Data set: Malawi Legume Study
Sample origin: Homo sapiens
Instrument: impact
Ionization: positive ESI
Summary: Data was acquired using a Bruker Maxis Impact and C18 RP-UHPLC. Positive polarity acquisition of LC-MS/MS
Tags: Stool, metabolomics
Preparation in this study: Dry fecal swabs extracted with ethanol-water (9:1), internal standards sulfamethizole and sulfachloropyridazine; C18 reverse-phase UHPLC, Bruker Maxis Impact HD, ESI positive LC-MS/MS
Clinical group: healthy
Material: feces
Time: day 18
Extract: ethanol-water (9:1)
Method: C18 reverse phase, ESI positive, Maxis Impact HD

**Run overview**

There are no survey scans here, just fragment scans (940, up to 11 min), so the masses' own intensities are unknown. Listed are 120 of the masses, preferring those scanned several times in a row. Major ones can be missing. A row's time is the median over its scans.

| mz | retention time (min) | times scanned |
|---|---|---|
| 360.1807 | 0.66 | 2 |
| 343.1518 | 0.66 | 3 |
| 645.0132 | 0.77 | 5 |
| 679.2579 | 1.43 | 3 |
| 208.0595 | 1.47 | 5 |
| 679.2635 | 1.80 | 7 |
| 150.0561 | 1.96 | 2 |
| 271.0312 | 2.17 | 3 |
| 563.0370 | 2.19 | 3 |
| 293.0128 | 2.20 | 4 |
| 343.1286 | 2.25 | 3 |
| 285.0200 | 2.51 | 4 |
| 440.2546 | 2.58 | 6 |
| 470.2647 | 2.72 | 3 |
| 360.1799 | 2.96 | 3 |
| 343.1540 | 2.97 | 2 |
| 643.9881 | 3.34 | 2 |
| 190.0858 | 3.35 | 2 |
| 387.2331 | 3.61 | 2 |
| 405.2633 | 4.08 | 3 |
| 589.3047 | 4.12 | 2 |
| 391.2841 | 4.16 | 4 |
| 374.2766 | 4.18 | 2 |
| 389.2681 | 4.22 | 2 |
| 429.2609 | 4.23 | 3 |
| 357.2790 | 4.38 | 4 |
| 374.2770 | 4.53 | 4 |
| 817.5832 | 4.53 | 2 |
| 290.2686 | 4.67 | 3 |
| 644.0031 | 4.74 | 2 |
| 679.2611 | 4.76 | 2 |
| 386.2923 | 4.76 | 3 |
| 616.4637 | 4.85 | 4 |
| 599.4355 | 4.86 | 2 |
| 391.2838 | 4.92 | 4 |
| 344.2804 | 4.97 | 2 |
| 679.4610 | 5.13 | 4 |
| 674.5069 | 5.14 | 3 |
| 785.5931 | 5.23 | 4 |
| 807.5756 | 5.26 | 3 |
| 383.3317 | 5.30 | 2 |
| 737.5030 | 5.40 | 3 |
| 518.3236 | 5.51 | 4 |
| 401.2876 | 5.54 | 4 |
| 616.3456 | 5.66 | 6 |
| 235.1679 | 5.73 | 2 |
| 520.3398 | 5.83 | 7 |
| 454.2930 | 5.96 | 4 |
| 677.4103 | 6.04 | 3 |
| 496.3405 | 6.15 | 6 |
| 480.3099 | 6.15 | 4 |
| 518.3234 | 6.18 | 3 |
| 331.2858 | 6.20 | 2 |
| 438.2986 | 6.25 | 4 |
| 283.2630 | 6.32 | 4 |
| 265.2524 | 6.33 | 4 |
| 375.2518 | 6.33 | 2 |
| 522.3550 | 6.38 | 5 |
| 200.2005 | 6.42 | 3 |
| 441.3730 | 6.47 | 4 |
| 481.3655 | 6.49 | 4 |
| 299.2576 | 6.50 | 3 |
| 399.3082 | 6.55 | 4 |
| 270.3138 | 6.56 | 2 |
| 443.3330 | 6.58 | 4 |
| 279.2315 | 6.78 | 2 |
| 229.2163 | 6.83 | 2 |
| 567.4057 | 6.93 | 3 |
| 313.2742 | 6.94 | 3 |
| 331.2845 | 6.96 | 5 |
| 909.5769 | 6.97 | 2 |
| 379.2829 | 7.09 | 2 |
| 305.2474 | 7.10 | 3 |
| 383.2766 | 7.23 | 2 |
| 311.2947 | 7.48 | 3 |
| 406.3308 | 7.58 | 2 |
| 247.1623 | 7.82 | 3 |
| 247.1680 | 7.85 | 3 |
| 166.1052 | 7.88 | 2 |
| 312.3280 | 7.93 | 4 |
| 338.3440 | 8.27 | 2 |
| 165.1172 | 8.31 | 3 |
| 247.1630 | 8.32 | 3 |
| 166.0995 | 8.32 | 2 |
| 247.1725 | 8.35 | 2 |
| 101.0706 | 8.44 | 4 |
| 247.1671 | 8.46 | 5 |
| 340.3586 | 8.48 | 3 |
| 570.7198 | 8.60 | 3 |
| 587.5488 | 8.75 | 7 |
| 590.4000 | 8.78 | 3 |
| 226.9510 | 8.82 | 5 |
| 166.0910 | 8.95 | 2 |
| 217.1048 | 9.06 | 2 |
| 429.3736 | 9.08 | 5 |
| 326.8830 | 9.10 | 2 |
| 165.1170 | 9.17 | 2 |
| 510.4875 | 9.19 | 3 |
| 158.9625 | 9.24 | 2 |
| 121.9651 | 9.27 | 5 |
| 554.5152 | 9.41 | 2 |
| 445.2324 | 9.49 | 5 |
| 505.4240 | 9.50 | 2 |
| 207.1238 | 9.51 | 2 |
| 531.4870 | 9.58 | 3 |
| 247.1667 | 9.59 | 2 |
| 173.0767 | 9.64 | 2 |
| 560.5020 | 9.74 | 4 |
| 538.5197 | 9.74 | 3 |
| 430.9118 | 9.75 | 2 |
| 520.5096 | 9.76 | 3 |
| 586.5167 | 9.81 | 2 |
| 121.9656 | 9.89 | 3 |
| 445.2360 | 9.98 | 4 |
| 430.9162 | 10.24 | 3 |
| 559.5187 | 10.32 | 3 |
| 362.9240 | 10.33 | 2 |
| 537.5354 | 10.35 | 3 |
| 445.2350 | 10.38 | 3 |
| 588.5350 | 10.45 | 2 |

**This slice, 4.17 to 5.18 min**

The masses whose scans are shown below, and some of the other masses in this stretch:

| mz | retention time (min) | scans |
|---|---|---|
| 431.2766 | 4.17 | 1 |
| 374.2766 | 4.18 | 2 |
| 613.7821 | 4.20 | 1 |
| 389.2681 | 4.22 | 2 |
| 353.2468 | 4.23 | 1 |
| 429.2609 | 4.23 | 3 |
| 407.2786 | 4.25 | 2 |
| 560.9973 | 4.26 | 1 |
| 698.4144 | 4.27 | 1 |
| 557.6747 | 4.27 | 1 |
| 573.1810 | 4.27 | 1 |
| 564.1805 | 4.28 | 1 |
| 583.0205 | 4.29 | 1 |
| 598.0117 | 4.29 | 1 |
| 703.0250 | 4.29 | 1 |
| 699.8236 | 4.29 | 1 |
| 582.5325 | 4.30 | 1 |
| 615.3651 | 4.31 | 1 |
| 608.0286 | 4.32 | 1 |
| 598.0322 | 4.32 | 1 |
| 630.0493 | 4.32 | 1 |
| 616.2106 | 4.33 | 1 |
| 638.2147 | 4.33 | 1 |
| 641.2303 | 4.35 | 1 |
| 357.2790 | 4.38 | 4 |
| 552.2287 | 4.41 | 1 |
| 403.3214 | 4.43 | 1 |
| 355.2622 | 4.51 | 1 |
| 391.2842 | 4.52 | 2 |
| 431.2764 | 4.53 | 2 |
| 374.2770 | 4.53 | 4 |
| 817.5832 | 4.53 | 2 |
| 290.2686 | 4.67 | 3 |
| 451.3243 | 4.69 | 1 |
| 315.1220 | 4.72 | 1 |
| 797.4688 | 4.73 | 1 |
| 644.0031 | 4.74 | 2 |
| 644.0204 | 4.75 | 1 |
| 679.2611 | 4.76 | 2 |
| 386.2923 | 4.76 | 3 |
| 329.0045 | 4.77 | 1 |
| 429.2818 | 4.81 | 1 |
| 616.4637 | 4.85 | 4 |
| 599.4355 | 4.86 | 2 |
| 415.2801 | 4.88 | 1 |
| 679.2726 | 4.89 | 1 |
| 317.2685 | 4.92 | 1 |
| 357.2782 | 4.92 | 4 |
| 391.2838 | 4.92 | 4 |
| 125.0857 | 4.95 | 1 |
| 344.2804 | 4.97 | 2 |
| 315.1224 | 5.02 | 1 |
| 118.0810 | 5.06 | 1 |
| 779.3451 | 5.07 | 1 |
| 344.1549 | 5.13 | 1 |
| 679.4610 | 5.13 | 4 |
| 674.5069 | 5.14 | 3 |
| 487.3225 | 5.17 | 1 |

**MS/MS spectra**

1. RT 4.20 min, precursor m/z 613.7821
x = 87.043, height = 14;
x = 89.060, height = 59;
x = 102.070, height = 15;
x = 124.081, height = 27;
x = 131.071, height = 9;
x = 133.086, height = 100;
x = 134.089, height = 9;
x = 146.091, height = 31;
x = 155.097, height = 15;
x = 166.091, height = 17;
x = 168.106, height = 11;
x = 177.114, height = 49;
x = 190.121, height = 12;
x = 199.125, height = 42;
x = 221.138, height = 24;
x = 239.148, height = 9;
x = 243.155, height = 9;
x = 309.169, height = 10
Fragments with one fitting formula: 89.060 C4H9O2+, 87.043 C4H7O2+. Possible markers: 89.060 (polyethylene glycol unit).

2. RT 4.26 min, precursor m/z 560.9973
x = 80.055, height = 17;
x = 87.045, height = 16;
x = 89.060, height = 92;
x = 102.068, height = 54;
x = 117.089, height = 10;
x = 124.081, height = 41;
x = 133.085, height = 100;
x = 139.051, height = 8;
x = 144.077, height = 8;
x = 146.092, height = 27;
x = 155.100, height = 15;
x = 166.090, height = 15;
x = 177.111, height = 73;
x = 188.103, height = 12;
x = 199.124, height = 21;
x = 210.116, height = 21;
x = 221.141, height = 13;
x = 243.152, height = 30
Fragments with one fitting formula: 89.060 C4H9O2+, 87.045 C4H7O2+. Possible markers: 89.060 (polyethylene glycol unit).

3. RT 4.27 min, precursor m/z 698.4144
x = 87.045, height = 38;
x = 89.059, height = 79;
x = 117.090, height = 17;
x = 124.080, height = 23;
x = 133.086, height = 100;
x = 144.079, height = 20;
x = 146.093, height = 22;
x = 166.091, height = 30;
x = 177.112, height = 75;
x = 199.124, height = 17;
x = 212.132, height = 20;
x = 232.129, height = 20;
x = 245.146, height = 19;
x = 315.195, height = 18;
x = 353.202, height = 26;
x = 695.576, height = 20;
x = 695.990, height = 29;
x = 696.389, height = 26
Fragments with one fitting formula: 89.059 C4H9O2+, 87.045 C4H7O2+. Possible markers: 89.059 (polyethylene glycol unit).

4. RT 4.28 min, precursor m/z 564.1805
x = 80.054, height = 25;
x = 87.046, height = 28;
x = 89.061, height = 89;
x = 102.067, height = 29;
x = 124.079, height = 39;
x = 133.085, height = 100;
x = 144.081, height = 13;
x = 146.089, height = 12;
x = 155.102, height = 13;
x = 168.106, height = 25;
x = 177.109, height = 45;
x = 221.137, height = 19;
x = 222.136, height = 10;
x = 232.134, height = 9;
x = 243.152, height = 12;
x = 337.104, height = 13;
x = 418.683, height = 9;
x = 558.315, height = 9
Fragments with one fitting formula: 144.081 C10H10N+, 89.061 C4H9O2+. Possible markers: 89.061 (polyethylene glycol unit).

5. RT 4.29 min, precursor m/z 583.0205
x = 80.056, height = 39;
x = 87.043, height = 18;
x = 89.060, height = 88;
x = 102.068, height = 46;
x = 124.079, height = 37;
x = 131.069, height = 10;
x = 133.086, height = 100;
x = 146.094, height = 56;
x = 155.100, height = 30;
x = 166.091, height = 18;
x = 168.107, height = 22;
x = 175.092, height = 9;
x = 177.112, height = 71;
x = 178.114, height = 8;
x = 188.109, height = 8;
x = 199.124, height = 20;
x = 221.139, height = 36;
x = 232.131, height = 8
Fragments with one fitting formula: 89.060 C4H9O2+, 87.043 C4H7O2+. Possible markers: 89.060 (polyethylene glycol unit).

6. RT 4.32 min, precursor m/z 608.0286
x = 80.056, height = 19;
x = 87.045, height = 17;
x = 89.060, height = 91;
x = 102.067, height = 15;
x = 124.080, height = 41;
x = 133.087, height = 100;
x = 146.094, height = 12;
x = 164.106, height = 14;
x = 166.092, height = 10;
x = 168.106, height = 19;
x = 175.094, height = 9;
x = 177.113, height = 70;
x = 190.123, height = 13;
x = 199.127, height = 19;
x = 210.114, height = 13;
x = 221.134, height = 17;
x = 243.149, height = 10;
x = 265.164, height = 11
Fragments with one fitting formula: 89.060 C4H9O2+, 87.045 C4H7O2+. Possible markers: 89.060 (polyethylene glycol unit).

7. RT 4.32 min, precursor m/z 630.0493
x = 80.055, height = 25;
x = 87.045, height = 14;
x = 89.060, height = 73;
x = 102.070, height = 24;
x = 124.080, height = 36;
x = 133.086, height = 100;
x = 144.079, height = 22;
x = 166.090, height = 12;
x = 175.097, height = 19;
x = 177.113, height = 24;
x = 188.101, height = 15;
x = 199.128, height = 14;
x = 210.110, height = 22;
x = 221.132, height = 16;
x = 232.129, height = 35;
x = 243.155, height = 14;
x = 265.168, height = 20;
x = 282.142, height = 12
Fragments with one fitting formula: 89.060 C4H9O2+, 87.045 C4H7O2+. Possible markers: 89.060 (polyethylene glycol unit).

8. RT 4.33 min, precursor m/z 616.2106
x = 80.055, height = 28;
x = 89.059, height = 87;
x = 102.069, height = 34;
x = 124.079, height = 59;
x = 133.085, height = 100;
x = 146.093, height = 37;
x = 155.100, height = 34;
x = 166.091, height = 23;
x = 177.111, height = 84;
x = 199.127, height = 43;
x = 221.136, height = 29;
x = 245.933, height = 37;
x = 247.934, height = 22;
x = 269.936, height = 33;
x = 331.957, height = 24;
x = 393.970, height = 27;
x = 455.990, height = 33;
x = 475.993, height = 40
Fragments with one fitting formula: 89.059 C4H9O2+. Possible markers: 89.059 (polyethylene glycol unit).

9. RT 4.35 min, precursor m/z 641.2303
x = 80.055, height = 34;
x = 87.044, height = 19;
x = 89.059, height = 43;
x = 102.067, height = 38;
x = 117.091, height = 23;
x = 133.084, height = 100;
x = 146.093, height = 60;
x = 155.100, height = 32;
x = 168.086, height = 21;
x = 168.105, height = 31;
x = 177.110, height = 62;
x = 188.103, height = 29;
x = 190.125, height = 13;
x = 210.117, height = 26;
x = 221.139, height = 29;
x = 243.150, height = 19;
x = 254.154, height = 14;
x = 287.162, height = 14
Fragments with one fitting formula: 89.059 C4H9O2+, 87.044 C4H7O2+. Possible markers: 89.059 (polyethylene glycol unit).

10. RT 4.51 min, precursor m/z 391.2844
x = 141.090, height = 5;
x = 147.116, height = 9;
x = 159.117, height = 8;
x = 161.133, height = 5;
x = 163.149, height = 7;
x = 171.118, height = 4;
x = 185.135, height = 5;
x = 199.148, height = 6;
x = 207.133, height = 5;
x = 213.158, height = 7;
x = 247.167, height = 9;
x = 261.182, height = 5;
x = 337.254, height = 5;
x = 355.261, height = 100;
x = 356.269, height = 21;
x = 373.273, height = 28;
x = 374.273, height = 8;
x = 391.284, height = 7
Composition C24H39O4+; not identified further. (p = 1.00). Likely class: Steroids and steroid derivatives.
Peaks:
  391.284 C24H39O4+ (precursor)
  373.273 C24H37O3+ (loss of H2O)
  355.261 C24H35O2+ (loss of 2 H2O)
  337.254 C24H33O+ (loss of 3 H2O)
  199.148 C15H19+
  171.118 C13H15+
  163.149 C12H19+
  161.133 C12H17+
  159.117 C12H15+
  147.116 C11H15+
  141.090 C8H13O2+

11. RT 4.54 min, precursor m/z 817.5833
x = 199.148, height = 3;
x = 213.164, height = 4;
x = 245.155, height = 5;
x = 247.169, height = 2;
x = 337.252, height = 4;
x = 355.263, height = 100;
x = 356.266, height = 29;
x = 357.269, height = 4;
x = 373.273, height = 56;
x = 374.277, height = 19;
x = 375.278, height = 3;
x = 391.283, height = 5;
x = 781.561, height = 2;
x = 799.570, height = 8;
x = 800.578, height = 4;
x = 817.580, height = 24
Composition C48H81O10+; not identified further. (p = 1.00).
Peaks:
  817.580 C48H81O10+ (precursor)
  799.570 C48H79O9+ (loss of H2O)
  391.283 C24H39O4+
  373.273 C24H37O3+
  355.263 C24H35O2+
  245.155 C16H21O2+
  213.164 C16H21+

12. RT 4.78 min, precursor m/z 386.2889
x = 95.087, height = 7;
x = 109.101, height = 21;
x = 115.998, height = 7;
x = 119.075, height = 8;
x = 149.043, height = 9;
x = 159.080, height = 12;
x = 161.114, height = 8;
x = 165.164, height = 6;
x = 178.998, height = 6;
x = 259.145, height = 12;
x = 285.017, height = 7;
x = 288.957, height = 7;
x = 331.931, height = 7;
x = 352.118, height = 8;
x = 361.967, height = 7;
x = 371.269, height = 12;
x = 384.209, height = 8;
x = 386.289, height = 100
Ion formula probably C21H40NO5+. A better scan would help confirm this.

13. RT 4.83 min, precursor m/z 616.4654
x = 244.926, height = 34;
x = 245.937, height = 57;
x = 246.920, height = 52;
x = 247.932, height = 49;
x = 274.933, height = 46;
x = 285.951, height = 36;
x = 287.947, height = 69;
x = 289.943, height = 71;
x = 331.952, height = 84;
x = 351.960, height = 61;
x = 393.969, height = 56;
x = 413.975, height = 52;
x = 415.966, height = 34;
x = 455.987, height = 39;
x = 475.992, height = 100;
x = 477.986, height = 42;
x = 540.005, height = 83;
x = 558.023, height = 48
Ion formula probably C30H66NO11+. A better scan would help confirm this. Some main peaks are unassigned, so the spectrum may be mixed.

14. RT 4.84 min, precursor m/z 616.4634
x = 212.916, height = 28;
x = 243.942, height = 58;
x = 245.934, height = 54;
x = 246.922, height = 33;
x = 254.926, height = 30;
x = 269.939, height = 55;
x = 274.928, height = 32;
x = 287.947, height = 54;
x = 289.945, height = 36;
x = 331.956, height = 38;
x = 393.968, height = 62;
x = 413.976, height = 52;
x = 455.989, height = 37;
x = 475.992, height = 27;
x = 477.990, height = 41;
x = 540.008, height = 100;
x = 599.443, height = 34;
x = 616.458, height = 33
Composition C30H66NO11+; not identified further. A better scan would help confirm this. Some main peaks are unassigned, so the spectrum may be mixed.

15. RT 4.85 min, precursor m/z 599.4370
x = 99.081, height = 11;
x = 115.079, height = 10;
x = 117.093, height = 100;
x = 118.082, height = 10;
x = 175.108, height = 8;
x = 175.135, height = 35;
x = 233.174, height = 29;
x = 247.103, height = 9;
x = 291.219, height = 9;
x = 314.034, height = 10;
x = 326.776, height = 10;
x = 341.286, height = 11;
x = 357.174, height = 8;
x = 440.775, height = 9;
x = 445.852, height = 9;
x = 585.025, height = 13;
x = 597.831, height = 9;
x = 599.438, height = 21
Composition C30H63O11+; not identified further. Some main peaks are unassigned, so the spectrum may be mixed.

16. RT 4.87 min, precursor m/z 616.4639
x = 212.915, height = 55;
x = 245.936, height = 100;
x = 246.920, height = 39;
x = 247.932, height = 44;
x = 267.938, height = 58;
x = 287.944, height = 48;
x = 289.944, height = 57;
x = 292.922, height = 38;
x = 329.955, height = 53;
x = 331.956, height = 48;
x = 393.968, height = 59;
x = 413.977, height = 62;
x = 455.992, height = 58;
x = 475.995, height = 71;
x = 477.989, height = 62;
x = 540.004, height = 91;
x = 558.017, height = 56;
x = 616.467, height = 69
Composition C30H66NO11+; not identified further. A better scan would help confirm this. Some main peaks are unassigned, so the spectrum may be mixed.

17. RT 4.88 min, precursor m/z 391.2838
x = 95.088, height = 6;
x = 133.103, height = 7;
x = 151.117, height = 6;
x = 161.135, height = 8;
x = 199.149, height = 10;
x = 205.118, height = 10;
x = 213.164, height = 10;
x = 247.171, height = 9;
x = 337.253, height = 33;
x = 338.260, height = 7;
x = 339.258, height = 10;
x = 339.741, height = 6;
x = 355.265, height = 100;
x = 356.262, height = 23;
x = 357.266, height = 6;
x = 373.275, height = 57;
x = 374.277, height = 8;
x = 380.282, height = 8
Composition C24H39O4+; not identified further. A better scan would help confirm this. (p = 0.97).
Peaks:
  373.275 C24H37O3+ (loss of H2O)
  355.265 C24H35O2+ (loss of 2 H2O)
  337.253 C24H33O+ (loss of 3 H2O)
  247.171 C16H23O2+
  213.164 C16H21+
  199.149 C15H19+

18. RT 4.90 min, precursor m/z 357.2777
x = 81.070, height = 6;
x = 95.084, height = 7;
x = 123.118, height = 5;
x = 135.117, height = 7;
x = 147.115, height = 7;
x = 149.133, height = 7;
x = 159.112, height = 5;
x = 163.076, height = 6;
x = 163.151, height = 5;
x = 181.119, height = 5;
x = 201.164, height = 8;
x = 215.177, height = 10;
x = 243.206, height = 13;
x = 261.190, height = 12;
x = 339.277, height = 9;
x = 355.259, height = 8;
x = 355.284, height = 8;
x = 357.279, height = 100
Ion formula probably C24H37O2+.

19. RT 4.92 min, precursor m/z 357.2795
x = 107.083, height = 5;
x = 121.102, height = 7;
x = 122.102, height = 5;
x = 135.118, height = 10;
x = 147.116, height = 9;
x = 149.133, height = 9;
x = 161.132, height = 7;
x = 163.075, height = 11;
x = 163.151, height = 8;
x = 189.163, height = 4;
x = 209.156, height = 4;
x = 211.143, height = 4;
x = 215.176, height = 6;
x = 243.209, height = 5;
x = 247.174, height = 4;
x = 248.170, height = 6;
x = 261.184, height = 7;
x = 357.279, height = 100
Composition C24H37O2+; not identified further.

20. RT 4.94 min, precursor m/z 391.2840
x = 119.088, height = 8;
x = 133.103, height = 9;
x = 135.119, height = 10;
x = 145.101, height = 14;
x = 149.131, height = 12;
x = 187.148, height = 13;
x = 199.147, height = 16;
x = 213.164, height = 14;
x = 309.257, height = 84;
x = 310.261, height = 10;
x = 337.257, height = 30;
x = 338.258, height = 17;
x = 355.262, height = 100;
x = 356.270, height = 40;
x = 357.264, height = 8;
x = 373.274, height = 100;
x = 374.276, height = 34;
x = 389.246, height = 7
[M+H]+ of C24H38O4. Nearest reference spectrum 12-Ketolithocholic acid, CC(CCC(=O)O)C1CCC2C3CCC4CC(O)CCC4(C)C3CC(=O)C12C; the fit is partial, so an isomer is as likely.
Peaks:
  373.274 C24H37O3+ (loss of H2O)
  355.262 C24H35O2+ (loss of 2 H2O)
  309.257 C23H33+
  213.164 C16H21+
  145.101 C11H13+

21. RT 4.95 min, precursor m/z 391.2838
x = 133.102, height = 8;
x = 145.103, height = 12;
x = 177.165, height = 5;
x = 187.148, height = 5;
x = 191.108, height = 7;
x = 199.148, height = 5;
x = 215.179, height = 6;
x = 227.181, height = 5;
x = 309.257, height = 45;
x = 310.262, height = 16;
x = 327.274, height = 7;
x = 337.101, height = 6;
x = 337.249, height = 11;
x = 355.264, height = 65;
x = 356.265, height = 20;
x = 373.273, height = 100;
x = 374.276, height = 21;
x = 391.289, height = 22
Tentative: 12-Ketolithocholic acid (C24H38O4, [M+H]+), CC(CCC(=O)O)C1CCC2C3CCC4CC(O)CCC4(C)C3CC(=O)C12C, or a close isomer.
Peaks:
  391.289 C24H39O4+ (precursor)
  373.273 C24H37O3+ (loss of H2O)
  355.264 C24H35O2+ (loss of 2 H2O)
  309.257 C23H33+
  227.181 C17H23+
  215.179 C16H23+
  199.148 C15H19+

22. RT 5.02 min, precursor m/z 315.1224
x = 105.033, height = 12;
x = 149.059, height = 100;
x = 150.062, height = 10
[M+H]+ of C18H18O5, probably Diethylene glycol dibenzoate, O=C(OCCOCCOC(=O)c1ccccc1)c1ccccc1. (p = 0.84).
Peaks:
  149.059 C9H9O2+
  105.033 C7H5O+ benzoyl
Possible structures for C18H18O5 [M+H]+ (probability):
  Diethylene glycol dibenzoate, O=C(OCCOCCOC(=O)c1ccccc1)c1ccccc1 0.84
  none of these 0.16

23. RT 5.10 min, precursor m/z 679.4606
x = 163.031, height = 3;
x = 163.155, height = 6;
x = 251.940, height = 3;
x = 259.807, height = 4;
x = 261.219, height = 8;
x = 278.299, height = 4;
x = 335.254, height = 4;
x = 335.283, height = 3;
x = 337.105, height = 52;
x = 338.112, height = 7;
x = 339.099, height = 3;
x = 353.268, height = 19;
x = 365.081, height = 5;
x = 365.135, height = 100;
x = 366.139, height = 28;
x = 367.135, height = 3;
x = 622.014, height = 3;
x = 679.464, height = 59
Ion formula probably C33H68NaO12+. Another ion of the same compound would help confirm this.

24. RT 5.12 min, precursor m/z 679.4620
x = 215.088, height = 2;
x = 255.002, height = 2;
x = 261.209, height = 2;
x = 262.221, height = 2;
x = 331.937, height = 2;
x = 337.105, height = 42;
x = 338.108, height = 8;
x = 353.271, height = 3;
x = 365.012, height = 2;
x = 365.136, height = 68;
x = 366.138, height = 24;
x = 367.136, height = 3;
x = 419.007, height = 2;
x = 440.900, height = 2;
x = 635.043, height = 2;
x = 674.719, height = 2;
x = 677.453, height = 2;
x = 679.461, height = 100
Ion formula probably C33H68NaO12+. Another ion of the same compound would help confirm this.

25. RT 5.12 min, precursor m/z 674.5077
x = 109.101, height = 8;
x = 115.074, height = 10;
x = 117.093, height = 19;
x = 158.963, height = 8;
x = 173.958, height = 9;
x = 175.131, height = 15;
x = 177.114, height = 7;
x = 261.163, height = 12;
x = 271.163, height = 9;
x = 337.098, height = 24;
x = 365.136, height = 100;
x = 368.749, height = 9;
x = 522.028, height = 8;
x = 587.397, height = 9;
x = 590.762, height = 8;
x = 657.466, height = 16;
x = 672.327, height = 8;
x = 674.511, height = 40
Ion formula probably C33H72NO12+. A better scan would help confirm this.

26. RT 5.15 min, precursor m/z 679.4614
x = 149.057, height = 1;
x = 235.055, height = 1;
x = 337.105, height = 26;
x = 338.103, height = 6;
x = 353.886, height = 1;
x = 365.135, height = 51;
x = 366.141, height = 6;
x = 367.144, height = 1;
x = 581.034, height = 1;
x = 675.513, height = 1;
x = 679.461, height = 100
Ion formula probably C33H68NaO12+. Another ion of the same compound would help confirm this.

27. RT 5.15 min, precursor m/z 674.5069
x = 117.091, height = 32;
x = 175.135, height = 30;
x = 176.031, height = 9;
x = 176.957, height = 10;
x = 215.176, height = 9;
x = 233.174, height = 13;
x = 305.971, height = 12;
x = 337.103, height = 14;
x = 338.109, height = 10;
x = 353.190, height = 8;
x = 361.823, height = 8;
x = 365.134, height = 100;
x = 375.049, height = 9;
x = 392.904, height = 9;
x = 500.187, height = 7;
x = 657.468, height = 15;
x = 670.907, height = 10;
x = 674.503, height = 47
Ion formula probably C33H72NO12+. A better scan would help confirm this.

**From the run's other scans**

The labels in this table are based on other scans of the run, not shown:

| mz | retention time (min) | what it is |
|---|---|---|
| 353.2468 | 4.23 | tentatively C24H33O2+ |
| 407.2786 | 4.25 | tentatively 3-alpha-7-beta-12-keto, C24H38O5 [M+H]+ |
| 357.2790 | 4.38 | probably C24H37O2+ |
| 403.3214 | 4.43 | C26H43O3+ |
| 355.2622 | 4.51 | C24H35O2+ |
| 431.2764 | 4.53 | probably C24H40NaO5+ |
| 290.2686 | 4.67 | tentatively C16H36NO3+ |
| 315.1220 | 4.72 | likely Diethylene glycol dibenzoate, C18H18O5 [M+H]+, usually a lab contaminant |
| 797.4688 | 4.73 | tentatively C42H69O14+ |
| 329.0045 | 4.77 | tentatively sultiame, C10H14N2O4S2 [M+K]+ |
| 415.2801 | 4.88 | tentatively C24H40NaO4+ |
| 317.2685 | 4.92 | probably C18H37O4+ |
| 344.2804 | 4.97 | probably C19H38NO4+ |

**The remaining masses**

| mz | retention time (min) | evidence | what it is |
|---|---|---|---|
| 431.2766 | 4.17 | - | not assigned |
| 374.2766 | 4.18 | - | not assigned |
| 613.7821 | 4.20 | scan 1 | not assigned |
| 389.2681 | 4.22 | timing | probably [M+H-H2O]+ of the molecule that gives 407.2786 (tentatively 3-alpha-7-beta-12-keto) |
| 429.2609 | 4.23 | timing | probably [M+Na]+ of the molecule that gives 407.2786 (tentatively 3-alpha-7-beta-12-keto) |
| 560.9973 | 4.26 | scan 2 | not assigned |
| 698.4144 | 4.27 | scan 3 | not assigned |
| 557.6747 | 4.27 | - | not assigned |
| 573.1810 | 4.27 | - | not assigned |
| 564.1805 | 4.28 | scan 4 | not assigned |
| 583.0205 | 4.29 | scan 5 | not assigned |
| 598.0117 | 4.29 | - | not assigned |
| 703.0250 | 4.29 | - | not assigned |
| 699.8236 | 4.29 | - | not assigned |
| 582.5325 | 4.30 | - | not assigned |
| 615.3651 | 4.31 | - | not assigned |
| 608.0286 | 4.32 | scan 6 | not assigned |
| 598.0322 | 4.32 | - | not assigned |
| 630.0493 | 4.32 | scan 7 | not assigned |
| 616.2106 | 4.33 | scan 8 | not assigned |
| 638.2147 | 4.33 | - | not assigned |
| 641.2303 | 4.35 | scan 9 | not assigned |
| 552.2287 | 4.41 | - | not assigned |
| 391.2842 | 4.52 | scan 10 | C24H39O4+ |
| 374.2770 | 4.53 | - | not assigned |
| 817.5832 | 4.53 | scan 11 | C48H81O10+ |
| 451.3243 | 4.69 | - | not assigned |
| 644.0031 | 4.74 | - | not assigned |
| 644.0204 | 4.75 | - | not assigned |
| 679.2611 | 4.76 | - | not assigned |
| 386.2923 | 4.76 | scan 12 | tentatively C21H40NO5+ |
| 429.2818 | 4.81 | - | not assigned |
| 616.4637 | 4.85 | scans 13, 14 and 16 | tentatively C30H66NO11+ (the spectrum may be mixed) |
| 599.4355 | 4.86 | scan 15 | probably C30H63O11+ (the spectrum may be mixed) |
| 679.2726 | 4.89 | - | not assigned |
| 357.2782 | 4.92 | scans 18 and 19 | tentatively C24H37O2+ |
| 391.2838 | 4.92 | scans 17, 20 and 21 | tentatively 12-Ketolithocholic acid or an isomer, C24H38O4 [M+H]+ |
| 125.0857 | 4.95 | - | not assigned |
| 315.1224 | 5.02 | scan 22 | likely Diethylene glycol dibenzoate, C18H18O5 [M+H]+, usually a lab contaminant |
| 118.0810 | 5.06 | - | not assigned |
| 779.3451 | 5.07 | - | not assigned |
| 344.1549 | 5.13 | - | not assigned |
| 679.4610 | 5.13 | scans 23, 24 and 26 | tentatively C33H68NaO12+ |
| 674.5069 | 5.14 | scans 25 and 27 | tentatively C33H72NO12+ |
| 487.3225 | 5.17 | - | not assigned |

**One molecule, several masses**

- At 4.25 min, 3 masses probably come from one molecule, tentatively 3-alpha-7-beta-12-keto (C24H38O5): 407.2786 [M+H]+, 429.2609 [M+Na]+ and 389.2681 [M+H-H2O]+.